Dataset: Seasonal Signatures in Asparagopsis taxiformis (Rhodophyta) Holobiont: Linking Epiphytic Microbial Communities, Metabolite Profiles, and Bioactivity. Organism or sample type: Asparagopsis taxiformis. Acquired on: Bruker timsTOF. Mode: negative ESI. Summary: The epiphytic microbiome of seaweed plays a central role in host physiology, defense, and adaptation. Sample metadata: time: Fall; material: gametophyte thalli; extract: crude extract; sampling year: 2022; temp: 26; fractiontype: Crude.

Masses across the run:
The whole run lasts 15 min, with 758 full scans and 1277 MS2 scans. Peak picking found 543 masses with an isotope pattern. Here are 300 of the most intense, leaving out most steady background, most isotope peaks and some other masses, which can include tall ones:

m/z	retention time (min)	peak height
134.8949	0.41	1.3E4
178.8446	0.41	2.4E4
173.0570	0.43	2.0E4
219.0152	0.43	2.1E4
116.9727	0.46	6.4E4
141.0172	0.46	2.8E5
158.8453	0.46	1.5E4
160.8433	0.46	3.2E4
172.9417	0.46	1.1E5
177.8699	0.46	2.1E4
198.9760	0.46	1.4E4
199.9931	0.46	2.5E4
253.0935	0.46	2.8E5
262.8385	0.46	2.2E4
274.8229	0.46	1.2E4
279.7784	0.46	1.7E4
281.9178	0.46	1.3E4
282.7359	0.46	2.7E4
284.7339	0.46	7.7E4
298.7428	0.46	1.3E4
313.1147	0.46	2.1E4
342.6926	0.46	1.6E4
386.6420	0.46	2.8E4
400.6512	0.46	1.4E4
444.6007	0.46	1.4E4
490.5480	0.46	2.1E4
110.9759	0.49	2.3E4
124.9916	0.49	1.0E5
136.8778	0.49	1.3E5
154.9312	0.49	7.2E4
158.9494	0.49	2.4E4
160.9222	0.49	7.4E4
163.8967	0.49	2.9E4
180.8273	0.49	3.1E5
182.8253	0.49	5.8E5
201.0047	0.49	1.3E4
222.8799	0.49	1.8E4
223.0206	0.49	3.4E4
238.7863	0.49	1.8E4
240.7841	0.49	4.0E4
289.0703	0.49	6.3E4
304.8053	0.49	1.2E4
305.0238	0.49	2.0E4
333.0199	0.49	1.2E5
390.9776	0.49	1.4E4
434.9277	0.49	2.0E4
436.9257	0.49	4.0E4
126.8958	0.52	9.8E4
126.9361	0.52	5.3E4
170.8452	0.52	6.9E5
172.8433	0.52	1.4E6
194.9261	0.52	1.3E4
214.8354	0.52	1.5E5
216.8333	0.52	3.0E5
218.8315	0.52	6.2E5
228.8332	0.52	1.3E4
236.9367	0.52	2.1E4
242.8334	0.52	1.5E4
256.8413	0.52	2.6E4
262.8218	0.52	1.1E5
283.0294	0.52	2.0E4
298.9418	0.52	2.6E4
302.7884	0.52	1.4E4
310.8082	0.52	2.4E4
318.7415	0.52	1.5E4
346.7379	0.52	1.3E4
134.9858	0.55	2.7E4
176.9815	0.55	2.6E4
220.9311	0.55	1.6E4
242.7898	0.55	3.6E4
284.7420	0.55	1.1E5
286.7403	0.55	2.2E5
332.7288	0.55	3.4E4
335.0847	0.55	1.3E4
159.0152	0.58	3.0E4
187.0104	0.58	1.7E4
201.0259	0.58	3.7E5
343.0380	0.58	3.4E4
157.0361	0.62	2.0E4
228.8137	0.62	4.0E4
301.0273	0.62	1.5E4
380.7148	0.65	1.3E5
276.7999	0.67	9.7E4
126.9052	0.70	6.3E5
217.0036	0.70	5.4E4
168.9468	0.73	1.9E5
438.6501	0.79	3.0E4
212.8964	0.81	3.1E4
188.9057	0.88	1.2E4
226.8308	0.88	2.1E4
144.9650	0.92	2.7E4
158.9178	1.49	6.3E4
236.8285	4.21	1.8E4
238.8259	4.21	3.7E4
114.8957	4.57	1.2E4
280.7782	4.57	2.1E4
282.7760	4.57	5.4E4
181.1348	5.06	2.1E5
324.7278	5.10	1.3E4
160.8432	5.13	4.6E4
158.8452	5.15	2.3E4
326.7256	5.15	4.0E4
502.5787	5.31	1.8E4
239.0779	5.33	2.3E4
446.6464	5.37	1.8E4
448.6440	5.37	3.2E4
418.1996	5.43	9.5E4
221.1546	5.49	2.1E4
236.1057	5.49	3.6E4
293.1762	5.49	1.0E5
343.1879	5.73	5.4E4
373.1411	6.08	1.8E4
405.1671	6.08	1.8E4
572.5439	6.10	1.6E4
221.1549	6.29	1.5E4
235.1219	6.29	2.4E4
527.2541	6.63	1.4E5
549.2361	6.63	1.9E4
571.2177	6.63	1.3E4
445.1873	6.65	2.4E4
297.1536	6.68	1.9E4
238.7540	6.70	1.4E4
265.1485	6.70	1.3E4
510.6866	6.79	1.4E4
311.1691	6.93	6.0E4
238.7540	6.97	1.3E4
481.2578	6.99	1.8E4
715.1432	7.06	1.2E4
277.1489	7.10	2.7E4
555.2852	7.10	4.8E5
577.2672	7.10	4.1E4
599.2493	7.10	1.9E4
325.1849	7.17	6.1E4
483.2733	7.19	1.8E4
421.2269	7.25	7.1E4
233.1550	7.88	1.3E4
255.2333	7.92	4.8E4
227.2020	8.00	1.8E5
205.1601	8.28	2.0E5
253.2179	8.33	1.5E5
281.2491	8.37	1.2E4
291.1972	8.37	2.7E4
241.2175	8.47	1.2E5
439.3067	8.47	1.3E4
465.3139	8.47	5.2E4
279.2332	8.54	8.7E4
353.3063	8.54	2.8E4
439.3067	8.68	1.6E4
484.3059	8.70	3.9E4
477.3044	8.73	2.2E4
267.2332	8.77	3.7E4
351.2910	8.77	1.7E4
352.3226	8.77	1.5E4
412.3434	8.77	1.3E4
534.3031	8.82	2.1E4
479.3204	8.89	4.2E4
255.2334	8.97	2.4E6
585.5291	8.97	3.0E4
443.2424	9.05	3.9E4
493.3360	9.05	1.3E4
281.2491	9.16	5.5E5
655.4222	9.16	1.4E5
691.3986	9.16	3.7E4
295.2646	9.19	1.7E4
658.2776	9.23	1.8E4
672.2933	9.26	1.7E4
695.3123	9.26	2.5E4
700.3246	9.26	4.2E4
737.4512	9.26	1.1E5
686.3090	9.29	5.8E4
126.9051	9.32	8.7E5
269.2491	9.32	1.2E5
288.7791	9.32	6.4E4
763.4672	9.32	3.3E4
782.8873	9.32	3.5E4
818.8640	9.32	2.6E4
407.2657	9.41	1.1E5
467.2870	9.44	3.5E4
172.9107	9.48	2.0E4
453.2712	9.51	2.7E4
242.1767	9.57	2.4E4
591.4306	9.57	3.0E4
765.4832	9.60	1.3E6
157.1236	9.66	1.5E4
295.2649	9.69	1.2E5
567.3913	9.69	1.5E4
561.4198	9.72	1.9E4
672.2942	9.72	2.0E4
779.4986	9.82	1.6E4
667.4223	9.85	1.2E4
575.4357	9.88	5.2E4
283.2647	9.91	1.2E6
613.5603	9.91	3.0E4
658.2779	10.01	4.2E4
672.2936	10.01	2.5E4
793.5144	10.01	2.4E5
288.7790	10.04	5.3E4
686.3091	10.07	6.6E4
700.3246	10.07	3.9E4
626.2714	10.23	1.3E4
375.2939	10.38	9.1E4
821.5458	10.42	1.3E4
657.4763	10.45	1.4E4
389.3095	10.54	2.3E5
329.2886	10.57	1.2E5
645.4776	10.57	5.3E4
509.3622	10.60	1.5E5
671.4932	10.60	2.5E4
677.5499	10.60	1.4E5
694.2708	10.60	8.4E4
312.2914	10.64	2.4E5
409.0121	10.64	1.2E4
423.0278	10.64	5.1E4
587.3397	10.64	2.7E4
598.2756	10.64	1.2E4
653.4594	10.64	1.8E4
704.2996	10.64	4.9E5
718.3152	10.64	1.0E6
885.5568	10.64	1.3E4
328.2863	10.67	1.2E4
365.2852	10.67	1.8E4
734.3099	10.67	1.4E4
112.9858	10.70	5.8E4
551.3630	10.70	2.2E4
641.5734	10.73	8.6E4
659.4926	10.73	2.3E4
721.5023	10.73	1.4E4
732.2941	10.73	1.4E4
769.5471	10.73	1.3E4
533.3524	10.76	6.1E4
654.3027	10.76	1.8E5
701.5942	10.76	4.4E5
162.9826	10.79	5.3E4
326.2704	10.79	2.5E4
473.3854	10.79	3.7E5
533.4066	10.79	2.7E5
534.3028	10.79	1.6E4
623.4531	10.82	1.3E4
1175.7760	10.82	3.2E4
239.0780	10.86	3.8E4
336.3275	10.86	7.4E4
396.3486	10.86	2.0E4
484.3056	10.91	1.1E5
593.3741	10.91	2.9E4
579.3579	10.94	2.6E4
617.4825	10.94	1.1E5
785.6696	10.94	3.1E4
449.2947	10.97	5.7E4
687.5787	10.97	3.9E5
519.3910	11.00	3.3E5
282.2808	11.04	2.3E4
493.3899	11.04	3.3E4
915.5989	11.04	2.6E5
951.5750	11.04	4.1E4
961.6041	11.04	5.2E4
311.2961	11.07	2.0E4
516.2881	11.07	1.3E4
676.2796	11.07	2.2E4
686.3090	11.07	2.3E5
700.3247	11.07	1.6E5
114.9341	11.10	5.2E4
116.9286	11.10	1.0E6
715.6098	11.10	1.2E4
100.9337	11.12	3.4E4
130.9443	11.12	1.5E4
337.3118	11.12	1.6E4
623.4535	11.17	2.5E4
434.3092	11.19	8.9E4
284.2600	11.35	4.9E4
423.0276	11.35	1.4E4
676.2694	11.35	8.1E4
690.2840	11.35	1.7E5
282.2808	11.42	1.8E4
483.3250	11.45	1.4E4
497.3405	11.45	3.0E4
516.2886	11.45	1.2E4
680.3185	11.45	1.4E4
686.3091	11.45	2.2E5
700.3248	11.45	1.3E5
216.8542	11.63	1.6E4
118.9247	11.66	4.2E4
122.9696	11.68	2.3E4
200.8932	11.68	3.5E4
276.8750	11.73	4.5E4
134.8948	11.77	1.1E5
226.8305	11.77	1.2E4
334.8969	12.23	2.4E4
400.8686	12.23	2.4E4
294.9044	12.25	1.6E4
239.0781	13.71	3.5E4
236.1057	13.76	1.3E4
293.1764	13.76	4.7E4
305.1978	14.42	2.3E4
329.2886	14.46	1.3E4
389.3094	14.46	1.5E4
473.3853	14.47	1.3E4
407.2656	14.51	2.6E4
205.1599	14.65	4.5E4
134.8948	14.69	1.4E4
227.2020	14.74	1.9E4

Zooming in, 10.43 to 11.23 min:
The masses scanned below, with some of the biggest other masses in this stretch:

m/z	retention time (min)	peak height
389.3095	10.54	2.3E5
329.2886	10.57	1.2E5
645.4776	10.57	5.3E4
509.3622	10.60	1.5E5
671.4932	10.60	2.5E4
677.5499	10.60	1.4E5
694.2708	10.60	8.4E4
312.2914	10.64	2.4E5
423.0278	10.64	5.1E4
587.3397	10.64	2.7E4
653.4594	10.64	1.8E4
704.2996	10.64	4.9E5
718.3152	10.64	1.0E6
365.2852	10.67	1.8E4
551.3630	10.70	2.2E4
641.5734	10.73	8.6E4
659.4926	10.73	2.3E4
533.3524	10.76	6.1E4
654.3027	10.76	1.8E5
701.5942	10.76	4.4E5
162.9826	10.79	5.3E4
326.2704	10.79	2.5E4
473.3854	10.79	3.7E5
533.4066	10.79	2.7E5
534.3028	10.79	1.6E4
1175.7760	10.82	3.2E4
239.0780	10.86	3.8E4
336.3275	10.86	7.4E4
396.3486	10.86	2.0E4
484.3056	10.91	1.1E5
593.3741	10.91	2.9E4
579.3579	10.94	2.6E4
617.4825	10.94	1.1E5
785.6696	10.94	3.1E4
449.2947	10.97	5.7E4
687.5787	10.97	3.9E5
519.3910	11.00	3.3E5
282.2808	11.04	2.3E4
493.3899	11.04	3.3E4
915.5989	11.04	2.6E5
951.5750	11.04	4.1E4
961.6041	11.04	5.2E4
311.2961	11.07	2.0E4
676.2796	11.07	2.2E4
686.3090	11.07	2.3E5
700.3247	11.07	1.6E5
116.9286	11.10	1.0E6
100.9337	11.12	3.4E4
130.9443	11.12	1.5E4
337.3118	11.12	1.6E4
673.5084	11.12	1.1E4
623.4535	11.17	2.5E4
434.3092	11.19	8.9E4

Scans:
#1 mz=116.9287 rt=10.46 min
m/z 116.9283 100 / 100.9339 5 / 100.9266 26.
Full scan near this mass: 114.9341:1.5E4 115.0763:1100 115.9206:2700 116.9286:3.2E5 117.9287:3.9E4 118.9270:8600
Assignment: Reads as inorganic or metal-containing ion. This scan alone may not settle the call.

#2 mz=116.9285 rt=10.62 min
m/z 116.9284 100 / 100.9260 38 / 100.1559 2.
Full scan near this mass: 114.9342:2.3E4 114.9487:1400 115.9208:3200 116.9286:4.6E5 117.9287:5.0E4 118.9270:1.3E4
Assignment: Reads as inorganic or metal-containing ion. This scan alone may not settle the call.

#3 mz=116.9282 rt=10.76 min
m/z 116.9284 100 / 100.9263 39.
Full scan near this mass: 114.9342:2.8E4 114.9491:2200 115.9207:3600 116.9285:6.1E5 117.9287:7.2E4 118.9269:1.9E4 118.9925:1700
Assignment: Reads as inorganic or metal-containing ion. This scan alone may not settle the call.

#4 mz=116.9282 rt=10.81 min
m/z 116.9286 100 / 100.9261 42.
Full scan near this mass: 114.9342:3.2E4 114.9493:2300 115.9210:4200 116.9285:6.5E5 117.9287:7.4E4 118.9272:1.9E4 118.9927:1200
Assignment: Reads as inorganic or metal-containing ion. This scan alone may not settle the call.

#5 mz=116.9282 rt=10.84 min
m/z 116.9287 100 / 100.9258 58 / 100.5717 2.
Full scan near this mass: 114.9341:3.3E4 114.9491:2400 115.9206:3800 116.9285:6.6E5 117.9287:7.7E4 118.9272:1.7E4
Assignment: Reads as inorganic or metal-containing ion. This scan alone may not settle the call.

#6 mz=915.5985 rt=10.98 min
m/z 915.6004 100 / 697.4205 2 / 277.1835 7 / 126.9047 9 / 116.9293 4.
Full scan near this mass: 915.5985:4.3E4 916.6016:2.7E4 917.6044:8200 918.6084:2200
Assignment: Tentative composition C56H83O10-. This scan alone may not settle the call.

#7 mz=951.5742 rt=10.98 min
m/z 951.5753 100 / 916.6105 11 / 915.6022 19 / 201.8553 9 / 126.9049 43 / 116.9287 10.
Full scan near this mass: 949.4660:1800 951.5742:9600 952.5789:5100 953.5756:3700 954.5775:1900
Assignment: Appears at about the same time as scan 6, and the two masses fit one molecule, C56H84O10, as [M-H]- there and [M+Cl]- here. So this ion is probably C56H84ClO10-.

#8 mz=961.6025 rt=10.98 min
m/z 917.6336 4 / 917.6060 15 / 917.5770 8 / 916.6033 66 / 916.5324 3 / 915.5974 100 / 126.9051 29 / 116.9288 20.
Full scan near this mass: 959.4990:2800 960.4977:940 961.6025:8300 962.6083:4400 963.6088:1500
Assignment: Comes out with scan 6, and together they fit one molecule, C56H84O10, as [M-H]- there and [M+HCOO]- here. Going by this scan only: Tentative composition C50H90O15P-.
Assigned peaks:
- m/z 917.5770 C48H86O14P- (C2H4O lost)
- m/z 916.6033 C49H89O13P-•
- m/z 915.5974 C49H88O13P- (CH2O2 lost)

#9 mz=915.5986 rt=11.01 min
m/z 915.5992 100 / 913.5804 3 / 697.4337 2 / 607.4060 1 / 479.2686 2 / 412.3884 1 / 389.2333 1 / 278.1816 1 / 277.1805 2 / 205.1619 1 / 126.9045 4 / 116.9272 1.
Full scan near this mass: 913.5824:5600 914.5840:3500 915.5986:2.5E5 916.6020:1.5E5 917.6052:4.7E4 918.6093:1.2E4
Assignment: Tentative composition C56H83O10-. This scan alone may not settle the call.

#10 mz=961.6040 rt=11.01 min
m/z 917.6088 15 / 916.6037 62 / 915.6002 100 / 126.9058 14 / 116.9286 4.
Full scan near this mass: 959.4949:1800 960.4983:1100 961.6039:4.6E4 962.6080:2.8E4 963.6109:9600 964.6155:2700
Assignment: Elutes with scan 6, and the two masses fit one molecule, C56H84O10, as [M-H]- there and [M+HCOO]- here. From this scan alone: Tentative composition C50H90O15P-.
Assigned peaks:
- m/z 916.6037 C49H89O13P-•
- m/z 915.6002 C49H88O13P- (CH2O2 lost)

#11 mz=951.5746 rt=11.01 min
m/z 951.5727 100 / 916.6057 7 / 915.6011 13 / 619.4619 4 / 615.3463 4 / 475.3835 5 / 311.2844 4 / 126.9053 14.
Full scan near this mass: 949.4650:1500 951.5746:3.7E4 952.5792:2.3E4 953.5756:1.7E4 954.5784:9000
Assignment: Comes out with scan 6, and the two masses fit one molecule, C56H84O10, as [M-H]- there and [M+Cl]- here. So this ion is probably C56H84ClO10-.

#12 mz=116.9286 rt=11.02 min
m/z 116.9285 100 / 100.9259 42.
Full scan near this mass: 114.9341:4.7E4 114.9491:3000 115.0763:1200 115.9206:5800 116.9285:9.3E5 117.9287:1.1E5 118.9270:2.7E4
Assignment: Reads as inorganic or metal-containing ion. This scan alone may not settle the call.

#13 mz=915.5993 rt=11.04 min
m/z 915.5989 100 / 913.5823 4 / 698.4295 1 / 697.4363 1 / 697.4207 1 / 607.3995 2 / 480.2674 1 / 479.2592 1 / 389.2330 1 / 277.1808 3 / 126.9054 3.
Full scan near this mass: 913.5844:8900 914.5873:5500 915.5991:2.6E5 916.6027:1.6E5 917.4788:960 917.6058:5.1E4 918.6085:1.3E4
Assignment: Tentative composition C56H83O10-. This scan alone may not settle the call.

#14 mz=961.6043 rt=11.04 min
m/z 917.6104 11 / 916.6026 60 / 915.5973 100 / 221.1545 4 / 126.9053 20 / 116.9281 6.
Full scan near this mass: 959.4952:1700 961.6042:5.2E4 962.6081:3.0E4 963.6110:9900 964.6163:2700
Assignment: Elutes with scan 6, and the two masses fit one molecule, C56H84O10, as [M-H]- there and [M+HCOO]- here. From this scan alone: Tentative composition C50H90O15P-.
Assigned peaks:
- m/z 917.6104 C49H90O13P- (CO2 lost)
- m/z 916.6026 C49H89O13P-•
- m/z 915.5973 C49H88O13P- (CH2O2 lost)
- m/z 221.1545 C14H21O2-

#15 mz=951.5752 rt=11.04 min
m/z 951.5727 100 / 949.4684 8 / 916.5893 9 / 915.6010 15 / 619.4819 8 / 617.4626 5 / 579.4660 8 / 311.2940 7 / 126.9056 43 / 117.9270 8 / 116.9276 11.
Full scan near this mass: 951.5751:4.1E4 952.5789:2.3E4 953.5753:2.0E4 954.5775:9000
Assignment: Comes out with scan 6, and the two masses fit one molecule, C56H84O10, as [M-H]- there and [M+Cl]- here. So this ion is probably C56H84ClO10-.

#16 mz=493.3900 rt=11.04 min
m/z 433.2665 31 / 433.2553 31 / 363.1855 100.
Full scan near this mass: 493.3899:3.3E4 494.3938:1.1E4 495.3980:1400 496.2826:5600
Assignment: Tentative composition C30H53O5-. This ion alone may not settle the call. Some main peaks are unassigned, so the spectrum may be mixed.

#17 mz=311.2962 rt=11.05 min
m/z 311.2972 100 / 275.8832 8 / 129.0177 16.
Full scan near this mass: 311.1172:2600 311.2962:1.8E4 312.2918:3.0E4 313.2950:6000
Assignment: Tentative composition C20H39O2-. This scan alone may not settle the call.

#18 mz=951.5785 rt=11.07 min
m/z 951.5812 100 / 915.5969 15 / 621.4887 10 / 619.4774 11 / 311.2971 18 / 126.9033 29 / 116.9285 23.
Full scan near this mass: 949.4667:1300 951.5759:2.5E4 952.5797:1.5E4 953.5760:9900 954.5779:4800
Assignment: Elutes with scan 6, and the two masses fit one molecule, C56H84O10, as [M-H]- there and [M+Cl]- here. So this ion is probably C56H84ClO10-.

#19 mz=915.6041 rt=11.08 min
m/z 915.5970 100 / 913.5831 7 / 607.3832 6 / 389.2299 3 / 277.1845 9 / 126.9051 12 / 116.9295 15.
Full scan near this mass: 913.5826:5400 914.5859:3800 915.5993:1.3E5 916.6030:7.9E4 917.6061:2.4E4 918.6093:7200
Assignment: Tentative composition C56H83O10-. This scan alone may not settle the call.

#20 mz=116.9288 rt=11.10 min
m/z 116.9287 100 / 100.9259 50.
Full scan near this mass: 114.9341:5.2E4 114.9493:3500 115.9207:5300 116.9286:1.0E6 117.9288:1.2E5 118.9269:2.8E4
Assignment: Reads as inorganic or metal-containing ion. This scan alone may not settle the call.

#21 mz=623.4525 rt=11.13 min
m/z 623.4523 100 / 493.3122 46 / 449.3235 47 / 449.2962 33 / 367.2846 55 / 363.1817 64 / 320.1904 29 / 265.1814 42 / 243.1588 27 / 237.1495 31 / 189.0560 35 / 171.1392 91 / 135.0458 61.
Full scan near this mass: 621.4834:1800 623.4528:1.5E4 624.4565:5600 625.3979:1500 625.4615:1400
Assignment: C36H63O8-; most likely C36H64O8 as [M-H]-. No structure assigned.
Assigned peaks:
- m/z 623.4523 precursor
- m/z 367.2846 C22H39O4-
- m/z 265.1814 C16H25O3-
- m/z 237.1495 C14H21O3-
- m/z 189.0560 C11H9O3-
- m/z 171.1392 C10H19O2-
- m/z 135.0458 C8H7O2-

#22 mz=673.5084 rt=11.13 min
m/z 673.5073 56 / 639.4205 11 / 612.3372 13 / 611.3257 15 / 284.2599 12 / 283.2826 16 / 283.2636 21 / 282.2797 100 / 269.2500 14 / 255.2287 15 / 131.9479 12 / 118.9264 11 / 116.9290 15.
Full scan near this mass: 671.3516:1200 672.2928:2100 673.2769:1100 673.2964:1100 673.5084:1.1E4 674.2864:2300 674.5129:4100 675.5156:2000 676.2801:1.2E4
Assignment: Tentative formulas, best first: C40H70N2O4P-, score 0.13.

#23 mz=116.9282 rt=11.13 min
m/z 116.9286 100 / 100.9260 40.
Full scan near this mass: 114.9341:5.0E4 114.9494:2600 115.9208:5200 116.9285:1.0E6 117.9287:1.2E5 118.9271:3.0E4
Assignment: Reads as inorganic or metal-containing ion. This scan alone may not settle the call.

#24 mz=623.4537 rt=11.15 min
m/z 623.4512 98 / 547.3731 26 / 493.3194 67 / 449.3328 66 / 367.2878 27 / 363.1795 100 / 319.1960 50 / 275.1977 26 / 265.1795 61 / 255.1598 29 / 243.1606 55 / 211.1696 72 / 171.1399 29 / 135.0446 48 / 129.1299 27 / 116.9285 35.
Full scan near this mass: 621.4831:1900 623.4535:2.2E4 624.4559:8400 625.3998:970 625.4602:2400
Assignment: Tentative composition C36H63O8-. This scan alone may not settle the call.

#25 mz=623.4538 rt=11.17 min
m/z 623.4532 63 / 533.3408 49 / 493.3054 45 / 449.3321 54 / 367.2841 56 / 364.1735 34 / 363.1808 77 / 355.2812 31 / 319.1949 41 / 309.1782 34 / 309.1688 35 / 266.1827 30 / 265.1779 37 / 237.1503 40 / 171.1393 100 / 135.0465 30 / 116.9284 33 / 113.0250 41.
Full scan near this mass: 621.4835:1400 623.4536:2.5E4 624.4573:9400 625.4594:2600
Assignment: Tentative composition C36H63O8-. This scan alone may not settle the call. Some main peaks are unassigned, so the spectrum may be mixed.

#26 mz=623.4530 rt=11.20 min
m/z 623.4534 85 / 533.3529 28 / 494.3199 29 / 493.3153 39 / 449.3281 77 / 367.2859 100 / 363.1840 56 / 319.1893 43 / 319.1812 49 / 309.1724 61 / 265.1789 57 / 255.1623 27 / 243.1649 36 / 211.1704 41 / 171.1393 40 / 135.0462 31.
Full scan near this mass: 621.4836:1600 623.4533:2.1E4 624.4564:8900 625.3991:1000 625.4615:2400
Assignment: Tentative composition C36H63O8-. This scan alone may not settle the call.

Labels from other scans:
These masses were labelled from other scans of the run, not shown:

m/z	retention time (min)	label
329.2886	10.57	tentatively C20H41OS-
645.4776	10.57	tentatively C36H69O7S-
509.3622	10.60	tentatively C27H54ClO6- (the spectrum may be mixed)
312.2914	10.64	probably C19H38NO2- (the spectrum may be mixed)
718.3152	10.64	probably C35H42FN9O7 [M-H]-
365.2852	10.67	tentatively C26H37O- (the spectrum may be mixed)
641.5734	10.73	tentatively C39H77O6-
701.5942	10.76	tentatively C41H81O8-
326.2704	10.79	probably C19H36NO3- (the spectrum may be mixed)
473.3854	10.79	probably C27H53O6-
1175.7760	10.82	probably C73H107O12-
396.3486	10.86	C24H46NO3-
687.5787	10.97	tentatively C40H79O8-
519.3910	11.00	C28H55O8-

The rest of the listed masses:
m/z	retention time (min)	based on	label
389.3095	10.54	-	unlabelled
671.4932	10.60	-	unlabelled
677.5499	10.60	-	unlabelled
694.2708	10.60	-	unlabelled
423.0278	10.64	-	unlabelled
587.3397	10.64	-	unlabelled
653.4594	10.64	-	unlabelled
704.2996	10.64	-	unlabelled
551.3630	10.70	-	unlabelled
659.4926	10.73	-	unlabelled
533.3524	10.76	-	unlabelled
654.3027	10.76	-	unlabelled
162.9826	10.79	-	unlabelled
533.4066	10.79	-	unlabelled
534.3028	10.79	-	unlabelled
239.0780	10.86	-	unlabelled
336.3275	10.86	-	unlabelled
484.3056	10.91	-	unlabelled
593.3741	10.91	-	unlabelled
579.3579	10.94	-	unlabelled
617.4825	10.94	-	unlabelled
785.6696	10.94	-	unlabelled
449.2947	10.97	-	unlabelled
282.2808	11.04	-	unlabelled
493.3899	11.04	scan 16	tentatively C30H53O5- (the spectrum may be mixed)
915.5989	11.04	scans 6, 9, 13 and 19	tentatively C56H83O10-, which with 951.5750 fits [M-H]- of C56H84O10
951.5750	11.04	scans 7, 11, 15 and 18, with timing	probably [M+Cl]- of the molecule that gives 915.5989 (tentatively C56H84O10)
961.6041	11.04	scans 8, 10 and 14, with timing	tentatively C50H90O15P-, though it may just be [M+HCOO]- of the molecule that gives 915.5989 (tentatively C56H84O10)
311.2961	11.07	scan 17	tentatively C20H39O2-
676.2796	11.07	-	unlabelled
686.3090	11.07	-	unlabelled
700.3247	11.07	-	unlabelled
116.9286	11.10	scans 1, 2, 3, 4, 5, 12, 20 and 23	probably an inorganic or metal-containing ion
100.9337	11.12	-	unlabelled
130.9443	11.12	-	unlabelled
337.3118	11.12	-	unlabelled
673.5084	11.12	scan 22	unlabelled
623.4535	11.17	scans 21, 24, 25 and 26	probably C36H64O8 [M-H]-
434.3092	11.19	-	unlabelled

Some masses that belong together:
- At 11.04 min, 2 masses probably come from one molecule, C56H84O10: 915.5989 [M-H]- and 951.5750 [M+Cl]-.